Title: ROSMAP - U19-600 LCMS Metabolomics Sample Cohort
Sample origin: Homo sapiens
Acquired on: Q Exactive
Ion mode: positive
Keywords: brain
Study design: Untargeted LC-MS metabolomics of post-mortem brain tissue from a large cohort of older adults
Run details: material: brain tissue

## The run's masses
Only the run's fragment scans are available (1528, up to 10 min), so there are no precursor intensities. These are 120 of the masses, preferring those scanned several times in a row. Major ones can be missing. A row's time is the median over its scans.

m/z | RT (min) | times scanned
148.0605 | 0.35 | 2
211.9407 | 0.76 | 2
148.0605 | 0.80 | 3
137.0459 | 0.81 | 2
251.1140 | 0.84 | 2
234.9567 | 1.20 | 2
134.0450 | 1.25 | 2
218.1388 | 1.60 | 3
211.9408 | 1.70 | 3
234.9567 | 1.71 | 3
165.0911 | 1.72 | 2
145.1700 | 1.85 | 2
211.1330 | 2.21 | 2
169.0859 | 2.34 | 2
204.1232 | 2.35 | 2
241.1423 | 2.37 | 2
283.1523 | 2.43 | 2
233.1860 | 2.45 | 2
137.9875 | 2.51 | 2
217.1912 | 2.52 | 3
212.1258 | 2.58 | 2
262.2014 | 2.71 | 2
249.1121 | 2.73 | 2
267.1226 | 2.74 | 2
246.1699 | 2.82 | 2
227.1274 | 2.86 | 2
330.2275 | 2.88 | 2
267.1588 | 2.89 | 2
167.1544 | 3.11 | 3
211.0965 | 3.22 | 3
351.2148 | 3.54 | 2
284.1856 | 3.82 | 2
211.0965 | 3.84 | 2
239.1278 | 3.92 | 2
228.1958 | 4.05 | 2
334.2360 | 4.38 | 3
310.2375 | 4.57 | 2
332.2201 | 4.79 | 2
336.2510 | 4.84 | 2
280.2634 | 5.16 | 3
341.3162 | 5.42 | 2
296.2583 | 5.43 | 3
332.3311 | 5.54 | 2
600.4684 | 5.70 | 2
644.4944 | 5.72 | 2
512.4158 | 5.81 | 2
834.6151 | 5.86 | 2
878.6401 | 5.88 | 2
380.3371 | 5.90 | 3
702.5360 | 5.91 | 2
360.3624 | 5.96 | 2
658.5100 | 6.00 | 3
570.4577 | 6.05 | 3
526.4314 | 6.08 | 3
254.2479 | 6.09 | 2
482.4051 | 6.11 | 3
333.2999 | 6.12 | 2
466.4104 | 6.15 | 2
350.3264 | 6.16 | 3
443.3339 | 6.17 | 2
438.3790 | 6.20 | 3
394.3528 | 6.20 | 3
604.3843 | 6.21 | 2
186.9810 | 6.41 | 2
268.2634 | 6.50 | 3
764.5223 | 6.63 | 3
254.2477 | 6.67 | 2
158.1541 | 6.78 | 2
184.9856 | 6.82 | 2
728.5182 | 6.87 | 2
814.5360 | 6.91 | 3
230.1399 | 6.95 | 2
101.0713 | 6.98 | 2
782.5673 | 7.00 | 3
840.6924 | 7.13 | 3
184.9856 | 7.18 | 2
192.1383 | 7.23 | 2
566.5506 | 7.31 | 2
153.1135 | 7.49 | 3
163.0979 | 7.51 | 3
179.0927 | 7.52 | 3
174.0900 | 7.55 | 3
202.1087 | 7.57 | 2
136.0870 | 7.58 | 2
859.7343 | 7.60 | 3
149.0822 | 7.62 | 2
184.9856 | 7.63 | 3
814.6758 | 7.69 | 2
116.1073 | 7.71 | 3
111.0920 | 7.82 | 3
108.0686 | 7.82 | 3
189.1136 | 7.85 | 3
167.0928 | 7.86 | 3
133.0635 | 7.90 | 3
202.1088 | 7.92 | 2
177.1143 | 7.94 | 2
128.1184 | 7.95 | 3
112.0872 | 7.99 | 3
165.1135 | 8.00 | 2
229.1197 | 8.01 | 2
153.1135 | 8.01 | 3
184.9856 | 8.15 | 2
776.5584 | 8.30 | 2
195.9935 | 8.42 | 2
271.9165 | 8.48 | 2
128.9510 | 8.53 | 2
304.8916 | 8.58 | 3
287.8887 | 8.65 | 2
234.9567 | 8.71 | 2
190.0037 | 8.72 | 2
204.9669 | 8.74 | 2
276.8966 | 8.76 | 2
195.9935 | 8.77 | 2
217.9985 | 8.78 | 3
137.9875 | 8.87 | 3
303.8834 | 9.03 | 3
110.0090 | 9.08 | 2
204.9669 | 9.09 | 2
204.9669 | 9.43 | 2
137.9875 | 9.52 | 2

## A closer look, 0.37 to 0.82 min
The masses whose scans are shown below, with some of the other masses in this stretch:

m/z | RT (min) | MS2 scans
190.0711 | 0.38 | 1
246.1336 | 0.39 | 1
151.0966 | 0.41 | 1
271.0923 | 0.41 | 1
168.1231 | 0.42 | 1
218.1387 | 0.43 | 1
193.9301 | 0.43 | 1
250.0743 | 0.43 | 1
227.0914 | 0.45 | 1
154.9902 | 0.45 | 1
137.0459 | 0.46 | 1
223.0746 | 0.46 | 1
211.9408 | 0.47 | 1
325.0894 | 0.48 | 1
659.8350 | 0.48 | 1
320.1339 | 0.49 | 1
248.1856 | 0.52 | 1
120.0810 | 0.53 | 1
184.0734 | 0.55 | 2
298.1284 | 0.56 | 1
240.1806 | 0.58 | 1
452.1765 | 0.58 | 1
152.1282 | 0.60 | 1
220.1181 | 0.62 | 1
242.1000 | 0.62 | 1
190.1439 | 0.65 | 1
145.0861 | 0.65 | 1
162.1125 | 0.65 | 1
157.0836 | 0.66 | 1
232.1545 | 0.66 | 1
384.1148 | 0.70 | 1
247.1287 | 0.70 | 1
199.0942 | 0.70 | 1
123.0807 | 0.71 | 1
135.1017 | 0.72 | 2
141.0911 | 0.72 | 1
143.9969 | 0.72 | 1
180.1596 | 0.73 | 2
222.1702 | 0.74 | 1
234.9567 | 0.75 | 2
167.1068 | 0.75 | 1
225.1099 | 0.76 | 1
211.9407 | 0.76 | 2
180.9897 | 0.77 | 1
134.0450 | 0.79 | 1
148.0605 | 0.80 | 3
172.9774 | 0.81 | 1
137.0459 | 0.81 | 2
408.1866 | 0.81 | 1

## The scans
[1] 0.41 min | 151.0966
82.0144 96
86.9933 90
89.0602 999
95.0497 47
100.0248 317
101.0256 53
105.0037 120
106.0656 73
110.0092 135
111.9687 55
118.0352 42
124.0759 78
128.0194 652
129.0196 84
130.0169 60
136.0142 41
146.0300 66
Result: Likely Triethylene glycol, OCCOCCOCCO (C6H14O4, [M+H]+). Some main peaks are unassigned, so the spectrum may be mixed.

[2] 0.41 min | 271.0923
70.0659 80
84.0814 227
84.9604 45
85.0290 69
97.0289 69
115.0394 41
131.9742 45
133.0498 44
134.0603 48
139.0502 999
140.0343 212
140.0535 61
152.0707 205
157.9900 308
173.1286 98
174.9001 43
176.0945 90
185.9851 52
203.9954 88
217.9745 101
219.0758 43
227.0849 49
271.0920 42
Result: Ion C11H15N2O6+, likely [M+H]+ of C11H14N2O6; structure open.
Ranked candidates for C11H14N2O6 [M+H]+:
  1 Beta-ribofuranosylpyridin-4-one 3-carboxamide, NC(=O)c1cn(C2OC(CO)C(O)C2O)ccc1=O (0.13)
  none of these (0.87)
Peak formulas, by exact mass:
  m/z 271.0920 C11H15N2O6+ precursor
  m/z 152.0707 C8H10NO2+
  m/z 140.0343 C6H6NO3+
  m/z 139.0502 C6H7N2O2+
  m/z 134.0603 C8H8NO+
  m/z 133.0498 C5H9O4+
  m/z 115.0394 C5H7O3+
  m/z 97.0289 C5H5O2+
  m/z 85.0290 C4H5O2+
  m/z 84.0814 C5H10N+
  m/z 70.0659 C4H8N+

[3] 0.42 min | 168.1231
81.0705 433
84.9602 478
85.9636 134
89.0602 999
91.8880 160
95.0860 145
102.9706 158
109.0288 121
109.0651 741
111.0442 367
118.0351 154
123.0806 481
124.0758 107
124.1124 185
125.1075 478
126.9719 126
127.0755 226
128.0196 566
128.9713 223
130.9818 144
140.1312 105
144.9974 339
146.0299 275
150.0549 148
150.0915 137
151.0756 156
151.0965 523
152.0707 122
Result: Elutes with scan 1, and together they fit one molecule, C6H14O4, as [M+H]+ there and [M+NH4]+ here. [M+NH4]+ of C6H14O4; best candidate, uncertain: Triethylene glycol, OCCOCCOCCO. Some main peaks are unassigned, so the spectrum may be mixed.

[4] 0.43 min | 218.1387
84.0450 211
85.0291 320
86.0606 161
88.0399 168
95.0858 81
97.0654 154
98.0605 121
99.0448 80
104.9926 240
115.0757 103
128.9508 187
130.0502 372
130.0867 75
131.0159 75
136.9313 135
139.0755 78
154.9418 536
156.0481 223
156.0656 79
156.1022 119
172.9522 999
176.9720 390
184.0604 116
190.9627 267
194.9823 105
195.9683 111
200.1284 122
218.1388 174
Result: Best ion formula, uncertain: C10H20NO4+. Some main peaks are unassigned, so the spectrum may be mixed.

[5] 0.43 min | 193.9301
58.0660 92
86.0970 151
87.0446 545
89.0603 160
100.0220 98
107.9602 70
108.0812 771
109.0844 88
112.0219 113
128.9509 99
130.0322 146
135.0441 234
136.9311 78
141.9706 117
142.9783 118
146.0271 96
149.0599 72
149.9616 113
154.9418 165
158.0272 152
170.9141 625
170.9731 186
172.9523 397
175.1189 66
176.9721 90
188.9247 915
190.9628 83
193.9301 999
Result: Likely iron adduct ion: FeC3H5NO3Cl+.

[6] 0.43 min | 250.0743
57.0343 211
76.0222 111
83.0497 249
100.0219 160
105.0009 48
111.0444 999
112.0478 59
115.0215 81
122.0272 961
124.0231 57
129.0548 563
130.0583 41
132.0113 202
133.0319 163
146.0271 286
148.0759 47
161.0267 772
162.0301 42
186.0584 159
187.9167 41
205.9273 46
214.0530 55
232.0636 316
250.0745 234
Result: Ion C9H16NO5S+, likely [M+H]+ of C9H15NO5S; structure open. Likely class: Carboxylic acids and derivatives.
Ranked candidates for C9H15NO5S [M+H]+:
  CCC(=O)CC(SCC(N)C(=O)O)C(=O)O (in silico) (0.12)
  none of these (0.88)
Peak formulas, by exact mass:
  m/z 250.0745 C9H16NO5S+ precursor
  m/z 232.0636 C9H14NO4S+ (H2O lost)
  m/z 214.0530 C9H12NO3S+ (2 H2O lost)
  m/z 186.0584 C8H12NO2S+ (CH2O2 + H2O lost)
  m/z 161.0267 C6H9O3S+ (C3H7NO2 lost)
  m/z 148.0759 C9H10NO+
  m/z 146.0271 C5H8NO2S+
  m/z 133.0319 C5H9O2S+
  m/z 132.0113 C4H6NO2S+
  m/z 129.0548 C6H9O3+
  m/z 122.0272 C3H8NO2S+
  m/z 115.0215 C5H7OS+
  m/z 111.0444 C6H7O2+
  m/z 105.0009 C3H5O2S+
  m/z 100.0219 C4H6NS+
  m/z 83.0497 C5H7O+
  m/z 76.0222 C2H6NS+
  m/z 57.0343 C3H5O+

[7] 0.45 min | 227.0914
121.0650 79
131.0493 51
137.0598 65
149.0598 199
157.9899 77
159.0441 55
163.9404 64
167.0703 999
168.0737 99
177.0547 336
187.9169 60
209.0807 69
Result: Ion C11H15O5+, likely [M+H]+ of C11H14O5; structure open.
Peak formulas, by exact mass:
  m/z 209.0807 C11H13O4+ (H2O lost)
  m/z 177.0547 C10H9O3+
  m/z 167.0703 C9H11O3+ (C2H4O2 lost)
  m/z 159.0441 C10H7O2+
  m/z 149.0598 C9H9O2+ (C2H6O3 lost)
  m/z 137.0598 C8H9O2+ (C3H6O3 lost)
  m/z 131.0493 C9H7O+
  m/z 121.0650 C8H9O+

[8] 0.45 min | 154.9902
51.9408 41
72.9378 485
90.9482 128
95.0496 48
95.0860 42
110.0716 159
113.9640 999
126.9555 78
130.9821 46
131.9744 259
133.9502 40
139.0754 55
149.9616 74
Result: Reads as inorganic or metal-containing ion.

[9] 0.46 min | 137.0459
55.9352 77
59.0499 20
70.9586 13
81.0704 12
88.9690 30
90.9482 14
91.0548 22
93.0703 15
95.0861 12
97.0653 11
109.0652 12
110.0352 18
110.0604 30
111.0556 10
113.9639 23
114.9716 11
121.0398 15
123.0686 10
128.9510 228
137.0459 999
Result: Best ion formula, uncertain: C5H5N4O+. This scan alone may not settle the call.

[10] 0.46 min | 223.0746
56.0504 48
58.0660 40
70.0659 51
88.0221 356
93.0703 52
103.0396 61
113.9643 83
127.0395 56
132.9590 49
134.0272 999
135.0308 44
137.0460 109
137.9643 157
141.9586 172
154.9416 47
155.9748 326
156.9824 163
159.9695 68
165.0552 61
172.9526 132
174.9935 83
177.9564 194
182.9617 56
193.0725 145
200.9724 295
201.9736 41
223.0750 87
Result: Likely Cystathionine, NC(CCSCC(N)C(=O)O)C(=O)O (C7H14N2O4S, [M+H]+). Some main peaks are unassigned, so the spectrum may be mixed.

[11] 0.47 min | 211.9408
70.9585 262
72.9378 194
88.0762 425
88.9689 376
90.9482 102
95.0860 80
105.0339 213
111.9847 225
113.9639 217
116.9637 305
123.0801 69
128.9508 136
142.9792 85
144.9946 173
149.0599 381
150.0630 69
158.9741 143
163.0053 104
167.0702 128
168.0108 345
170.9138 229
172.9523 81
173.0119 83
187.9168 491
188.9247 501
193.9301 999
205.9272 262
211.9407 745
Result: Reads as inorganic or metal-containing ion.

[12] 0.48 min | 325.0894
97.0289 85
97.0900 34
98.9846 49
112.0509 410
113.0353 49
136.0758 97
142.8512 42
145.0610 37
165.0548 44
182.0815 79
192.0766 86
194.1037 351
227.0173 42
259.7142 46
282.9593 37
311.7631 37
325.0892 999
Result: Best ion formula, uncertain: C13H18NaO8+. This scan alone may not settle the call.

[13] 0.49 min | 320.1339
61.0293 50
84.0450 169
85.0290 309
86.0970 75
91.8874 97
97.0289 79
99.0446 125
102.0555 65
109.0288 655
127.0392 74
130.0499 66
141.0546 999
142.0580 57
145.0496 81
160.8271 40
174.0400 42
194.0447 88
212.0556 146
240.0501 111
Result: Composition C13H22NO8+; not identified further. Likely class: Organooxygen compounds.
Peak formulas, by exact mass:
  m/z 240.0501 C10H10NO6+
  m/z 174.0400 C6H8NO5+
  m/z 145.0496 C6H9O4+
  m/z 141.0546 C7H9O3+
  m/z 127.0392 C6H7O3+
  m/z 109.0288 C6H5O2+
  m/z 99.0446 C5H7O2+
  m/z 97.0289 C5H5O2+
  m/z 85.0290 C4H5O2+
  m/z 61.0293 C2H5O2+

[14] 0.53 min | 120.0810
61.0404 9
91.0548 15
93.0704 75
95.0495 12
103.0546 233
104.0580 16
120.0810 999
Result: Composition C8H10N+; not identified further.
Peak formulas, by exact mass:
  m/z 120.0810 C8H10N+ precursor
  m/z 103.0546 C8H7+ (NH3 lost)
  m/z 93.0704 C7H9+ (HCN lost)
  m/z 91.0548 C7H7+ (CH3N lost)

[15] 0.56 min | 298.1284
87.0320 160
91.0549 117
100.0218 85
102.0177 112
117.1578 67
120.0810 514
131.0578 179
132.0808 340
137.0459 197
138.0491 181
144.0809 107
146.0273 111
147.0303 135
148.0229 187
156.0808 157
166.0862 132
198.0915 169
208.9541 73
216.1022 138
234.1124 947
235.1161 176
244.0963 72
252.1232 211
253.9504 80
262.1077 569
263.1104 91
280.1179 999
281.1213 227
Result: Ion C14H20NO6+, likely [M+H]+ of C14H19NO6; structure open. Likely class: Carboxylic acids and derivatives.
Ranked candidates for C14H19NO6 [M+H]+:
  O=C(O)C(Cc1ccccc1)NCC1(O)OCC(O)C1O (0.24)
  O=C(O)C(Cc1ccccc1)NCC(=O)C(O)C(O)CO (0.19)
  none of these (0.57)
Peak formulas, by exact mass:
  m/z 280.1179 C14H18NO5+ (H2O lost)
  m/z 262.1077 C14H16NO4+ (2 H2O lost)
  m/z 252.1232 C13H18NO4+ (CH2O2 lost)
  m/z 234.1124 C13H16NO3+ (CH2O2 + H2O lost)
  m/z 216.1022 C13H14NO2+
  m/z 198.0915 C13H12NO+
  m/z 166.0862 C9H12NO2+
  m/z 156.0808 C11H10N+
  m/z 144.0809 C10H10N+
  m/z 132.0808 C9H10N+
  m/z 120.0810 C8H10N+
  m/z 91.0549 C7H7+

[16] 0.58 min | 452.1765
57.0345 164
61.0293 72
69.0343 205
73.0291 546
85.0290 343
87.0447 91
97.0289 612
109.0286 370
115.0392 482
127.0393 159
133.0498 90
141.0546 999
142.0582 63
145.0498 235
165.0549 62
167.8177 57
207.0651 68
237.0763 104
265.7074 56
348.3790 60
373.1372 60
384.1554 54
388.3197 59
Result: Ion C18H30NO12+, likely [M+NH4]+ of C18H26O12; structure open. Likely class: Organooxygen compounds.
Peak formulas, by exact mass:
  m/z 237.0763 C12H13O5+
  m/z 207.0651 C11H11O4+
  m/z 165.0549 C9H9O3+
  m/z 145.0498 C6H9O4+
  m/z 141.0546 C7H9O3+
  m/z 133.0498 C5H9O4+
  m/z 127.0393 C6H7O3+
  m/z 115.0392 C5H7O3+
  m/z 109.0286 C6H5O2+
  m/z 97.0289 C5H5O2+
  m/z 87.0447 C4H7O2+
  m/z 85.0290 C4H5O2+
  m/z 73.0291 C3H5O2+
  m/z 69.0343 C4H5O+
  m/z 61.0293 C2H5O2+
  m/z 57.0345 C3H5O+

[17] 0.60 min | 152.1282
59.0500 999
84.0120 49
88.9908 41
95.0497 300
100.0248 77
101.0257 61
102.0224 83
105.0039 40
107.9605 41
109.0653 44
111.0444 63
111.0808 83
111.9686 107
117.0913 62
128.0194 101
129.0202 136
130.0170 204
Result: Ion C6H18NO3+, likely [M+NH4]+ of C6H14O3; structure open. Likely class: Organooxygen compounds.
Ranked candidates for C6H14O3 [M+NH4]+:
  poly(propylene glycol) macromolecule, CC(O)COC(C)CO (0.11)
  1,1'-oxydi-2-propanol, CC(O)COCC(C)O (0.07)
  none of these (0.82)
Peak formulas, by exact mass:
  m/z 117.0913 C6H13O2+ (H2O + NH3 lost)
  m/z 59.0500 C3H7O+

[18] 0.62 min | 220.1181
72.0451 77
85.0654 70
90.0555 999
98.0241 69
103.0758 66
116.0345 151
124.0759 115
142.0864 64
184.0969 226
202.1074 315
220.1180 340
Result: Neutral formula C9H17NO5 ([M+H]+); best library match pantothenic acid, SMILES CC(C)(CO)C(O)C(=O)NCCC(=O)O. Class: Organooxygen compounds.
Peak formulas, by exact mass:
  m/z 220.1180 C9H18NO5+ precursor
  m/z 202.1074 C9H16NO4+ (H2O lost)
  m/z 184.0969 C9H14NO3+ (2 H2O lost)
  m/z 142.0864 C7H12NO2+ (C2H6O3 lost)
  m/z 124.0759 C7H10NO+
  m/z 116.0345 C4H6NO3+ from *C(=O)NCCC(=O)O
  m/z 103.0758 C5H11O2+ from *C(O)C(C)(C)CO
  m/z 98.0241 C4H4NO2+
  m/z 90.0555 C3H8NO2+
  m/z 85.0654 C5H9O+
  m/z 72.0451 C3H6NO+

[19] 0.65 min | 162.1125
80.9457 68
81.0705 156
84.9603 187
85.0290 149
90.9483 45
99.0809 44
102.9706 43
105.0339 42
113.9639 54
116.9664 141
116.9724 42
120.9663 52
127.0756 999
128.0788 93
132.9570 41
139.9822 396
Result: Ion C7H16NO3+, likely [M+NH4]+ of C7H12O3; structure open.
Ranked candidates for C7H12O3 [M+NH4]+:
  3-Butyrl propionic acid, CCCC(=O)CCC(=O)O (0.14)
  none of these (0.86)
Peak formulas, by exact mass:
  m/z 127.0756 C7H11O2+ (H2O + NH3 lost)
  m/z 99.0809 C6H11O+ (CH5NO2 lost)
  m/z 85.0290 C4H5O2+
  m/z 81.0705 C6H9+

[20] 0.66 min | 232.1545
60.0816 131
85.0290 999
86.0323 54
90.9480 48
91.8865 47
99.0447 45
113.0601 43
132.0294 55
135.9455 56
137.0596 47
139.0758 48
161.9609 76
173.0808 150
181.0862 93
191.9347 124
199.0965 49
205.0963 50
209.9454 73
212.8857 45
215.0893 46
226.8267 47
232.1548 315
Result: CAR 4:0, C11H21NO4, [M+H]+; acylcarnitine by its class-specific fragments.
Peak formulas, by exact mass:
  m/z 232.1548 C11H22NO4+ precursor
  m/z 173.0808 C8H13O4+ (C3H9N lost)
  m/z 139.0758 C8H11O2+
  m/z 137.0596 C8H9O2+
  m/z 132.0294 C4H6NO4+
  m/z 113.0601 C6H9O2+
  m/z 99.0447 C5H7O2+
  m/z 85.0290 C4H5O2+
  m/z 60.0816 C3H10N+

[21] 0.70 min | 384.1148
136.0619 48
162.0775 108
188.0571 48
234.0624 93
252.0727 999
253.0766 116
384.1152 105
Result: Level 2: S-N6-succinyladenosine | C14H17N5O8 | [M+H]+ | O=C(O)CC(Nc1ncnc2c1ncn2C1OC(CO)C(O)C1O)C(=O)O.
Peak formulas, by exact mass:
  m/z 384.1152 C14H18N5O8+ precursor
  m/z 188.0571 C8H6N5O+
  m/z 136.0619 C5H6N5+ protonated adenine

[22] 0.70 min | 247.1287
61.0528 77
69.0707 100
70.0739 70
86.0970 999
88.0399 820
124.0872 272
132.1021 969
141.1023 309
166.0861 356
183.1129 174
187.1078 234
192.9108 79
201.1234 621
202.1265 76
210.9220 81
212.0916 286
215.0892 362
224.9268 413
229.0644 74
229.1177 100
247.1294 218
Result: Ion C10H19N2O5+, likely [M+H]+ of C10H18N2O5; structure open. Likely class: Carboxylic acids and derivatives.
Ranked candidates for C10H18N2O5 [M+H]+:
  Asp-Ile, CCC(C)C(NC(=O)C(N)CC(=O)O)C(=O)O (0.16)
  aspartylleucine, CC(C)CC(NC(=O)C(N)CC(=O)O)C(=O)O (0.10)
  none of these (0.74)
Peak formulas, by exact mass:
  m/z 247.1294 C10H19N2O5+ precursor
  m/z 212.0916 C10H14NO4+ (H2O + NH3 lost)
  m/z 201.1234 C9H17N2O3+ (CH2O2 lost)
  m/z 187.1078 C8H15N2O3+ (C2H4O2 lost)
  m/z 183.1129 C9H15N2O2+ (CH2O2 + H2O lost)
  m/z 166.0861 C9H12NO2+
  m/z 141.1023 C7H13N2O+
  m/z 132.1021 C6H14NO2+
  m/z 88.0399 C3H6NO2+
  m/z 86.0970 C5H12N+
  m/z 69.0707 C5H9+

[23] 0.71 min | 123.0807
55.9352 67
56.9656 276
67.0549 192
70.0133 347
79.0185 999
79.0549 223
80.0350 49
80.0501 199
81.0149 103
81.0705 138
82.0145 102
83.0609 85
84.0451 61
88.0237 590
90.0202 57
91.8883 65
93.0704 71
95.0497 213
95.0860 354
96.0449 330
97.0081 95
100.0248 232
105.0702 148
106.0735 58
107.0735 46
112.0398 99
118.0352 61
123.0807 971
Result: Ion C8H11O+, likely [M+H]+ of C8H10O; structure open.
Peak formulas, by exact mass:
  m/z 123.0807 C8H11O+ precursor
  m/z 105.0702 C8H9+ (H2O lost)
  m/z 95.0860 C7H11+ (CO lost)
  m/z 95.0497 C6H7O+ (C2H4 lost)
  m/z 93.0704 C7H9+ (CH2O lost)
  m/z 81.0705 C6H9+ (C2H2O lost)
  m/z 79.0549 C6H7+ (C2H4O lost)
  m/z 79.0185 C5H3O+ (C3H8 lost)
  m/z 67.0549 C5H7+ (C3H4O lost)

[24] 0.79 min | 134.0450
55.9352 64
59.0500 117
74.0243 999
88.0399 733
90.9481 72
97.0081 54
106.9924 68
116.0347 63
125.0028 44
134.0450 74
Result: [M+H]+ of C4H7NO4: Aspartic acid, NC(CC(=O)O)C(=O)O. Likely class: Carboxylic acids and derivatives.
Ranked candidates for C4H7NO4 [M+H]+:
  Aspartic acid, NC(CC(=O)O)C(=O)O (0.96)
  none of these (0.04)
Peak formulas, by exact mass:
  m/z 134.0450 C4H8NO4+ precursor
  m/z 116.0347 C4H6NO3+ (H2O lost)
  m/z 88.0399 C3H6NO2+ (CH2O2 lost)
  m/z 74.0243 C2H4NO2+ (C2H4O2 lost)
  m/z 59.0500 C3H7O+ (CHNO3 lost)

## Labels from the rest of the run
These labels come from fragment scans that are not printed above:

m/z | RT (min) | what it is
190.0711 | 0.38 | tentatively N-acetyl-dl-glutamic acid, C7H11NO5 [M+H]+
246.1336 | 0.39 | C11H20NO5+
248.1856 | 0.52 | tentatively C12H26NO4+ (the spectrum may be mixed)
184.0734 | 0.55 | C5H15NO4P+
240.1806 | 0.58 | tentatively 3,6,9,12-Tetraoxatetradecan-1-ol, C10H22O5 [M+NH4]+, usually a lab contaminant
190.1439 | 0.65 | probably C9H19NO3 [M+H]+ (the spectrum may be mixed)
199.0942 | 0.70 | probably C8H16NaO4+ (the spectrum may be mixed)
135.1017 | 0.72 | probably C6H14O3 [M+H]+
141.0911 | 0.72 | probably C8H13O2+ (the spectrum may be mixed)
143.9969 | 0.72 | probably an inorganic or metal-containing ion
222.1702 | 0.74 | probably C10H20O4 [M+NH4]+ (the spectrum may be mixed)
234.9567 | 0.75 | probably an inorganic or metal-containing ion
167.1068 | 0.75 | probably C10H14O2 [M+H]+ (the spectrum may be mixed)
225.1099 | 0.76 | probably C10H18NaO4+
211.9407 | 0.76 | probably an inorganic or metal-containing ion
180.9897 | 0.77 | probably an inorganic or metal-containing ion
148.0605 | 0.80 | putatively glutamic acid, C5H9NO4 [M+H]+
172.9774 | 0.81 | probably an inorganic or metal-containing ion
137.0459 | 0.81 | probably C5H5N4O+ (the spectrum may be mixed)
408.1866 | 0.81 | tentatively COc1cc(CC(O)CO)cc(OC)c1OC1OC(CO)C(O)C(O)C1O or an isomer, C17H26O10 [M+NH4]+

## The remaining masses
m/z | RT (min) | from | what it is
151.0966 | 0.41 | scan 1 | likely Triethylene glycol, C6H14O4 [M+H]+ (the spectrum may be mixed), usually a lab contaminant
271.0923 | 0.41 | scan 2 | probably C11H14N2O6 [M+H]+
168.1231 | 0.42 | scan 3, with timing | probably [M+NH4]+ of the molecule that gives 151.0966 (likely Triethylene glycol), usually a lab contaminant
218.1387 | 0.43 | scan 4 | tentatively C10H20NO4+ (the spectrum may be mixed)
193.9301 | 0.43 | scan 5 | probably an iron adduct ion
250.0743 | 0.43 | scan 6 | probably C9H15NO5S [M+H]+
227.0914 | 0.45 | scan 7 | probably C11H14O5 [M+H]+
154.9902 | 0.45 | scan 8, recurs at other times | probably an inorganic or metal-containing ion (perhaps background, or a peak's tail)
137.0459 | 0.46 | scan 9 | tentatively C5H5N4O+
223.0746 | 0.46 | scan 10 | likely Cystathionine, C7H14N2O4S [M+H]+ (the spectrum may be mixed)
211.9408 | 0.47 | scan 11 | probably an inorganic or metal-containing ion
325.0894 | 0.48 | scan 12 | tentatively C13H18NaO8+
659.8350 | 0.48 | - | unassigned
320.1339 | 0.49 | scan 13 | C13H22NO8+
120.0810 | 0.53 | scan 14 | C8H10N+
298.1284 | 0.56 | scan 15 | probably C14H19NO6 [M+H]+
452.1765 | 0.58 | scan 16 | probably C18H26O12 [M+NH4]+
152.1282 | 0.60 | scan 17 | probably C6H14O3 [M+NH4]+
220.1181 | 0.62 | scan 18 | putatively pantothenic acid, C9H17NO5 [M+H]+
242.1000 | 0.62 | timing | probably [M+Na]+ of the molecule that gives 220.1181 (putatively pantothenic acid)
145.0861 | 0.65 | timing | probably [M+H]+ of the molecule that gives 162.1125 (C7H12O3)
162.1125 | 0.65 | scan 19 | probably C7H12O3 [M+NH4]+
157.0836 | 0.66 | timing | probably [M+Na]+ of the molecule that gives 152.1282 (C6H14O3)
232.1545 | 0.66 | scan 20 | CAR 4:0, C11H21NO4 [M+H]+
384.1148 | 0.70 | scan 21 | putatively S-N6-succinyladenosine, C14H17N5O8 [M+H]+
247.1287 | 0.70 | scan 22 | probably C10H18N2O5 [M+H]+
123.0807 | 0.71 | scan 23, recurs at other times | probably C8H10O [M+H]+ (perhaps background, or a peak's tail)
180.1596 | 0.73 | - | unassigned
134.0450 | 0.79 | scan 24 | Aspartic acid, C4H7NO4 [M+H]+

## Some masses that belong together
- At 0.41 min, 2 masses probably come from one molecule, likely Triethylene glycol (C6H14O4), usually a lab contaminant: 151.0966 [M+H]+ and 168.1231 [M+NH4]+.
- At 0.60 min, 2 masses probably come from one molecule, C6H14O3: 152.1282 [M+NH4]+ and 157.0836 [M+Na]+.
- At 0.62 min, 2 masses probably come from one molecule, putatively pantothenic acid (C9H17NO5): 220.1181 [M+H]+ and 242.1000 [M+Na]+.
- At 0.65 min, 2 masses probably come from one molecule, C7H12O3: 162.1125 [M+NH4]+ and 145.0861 [M+H]+.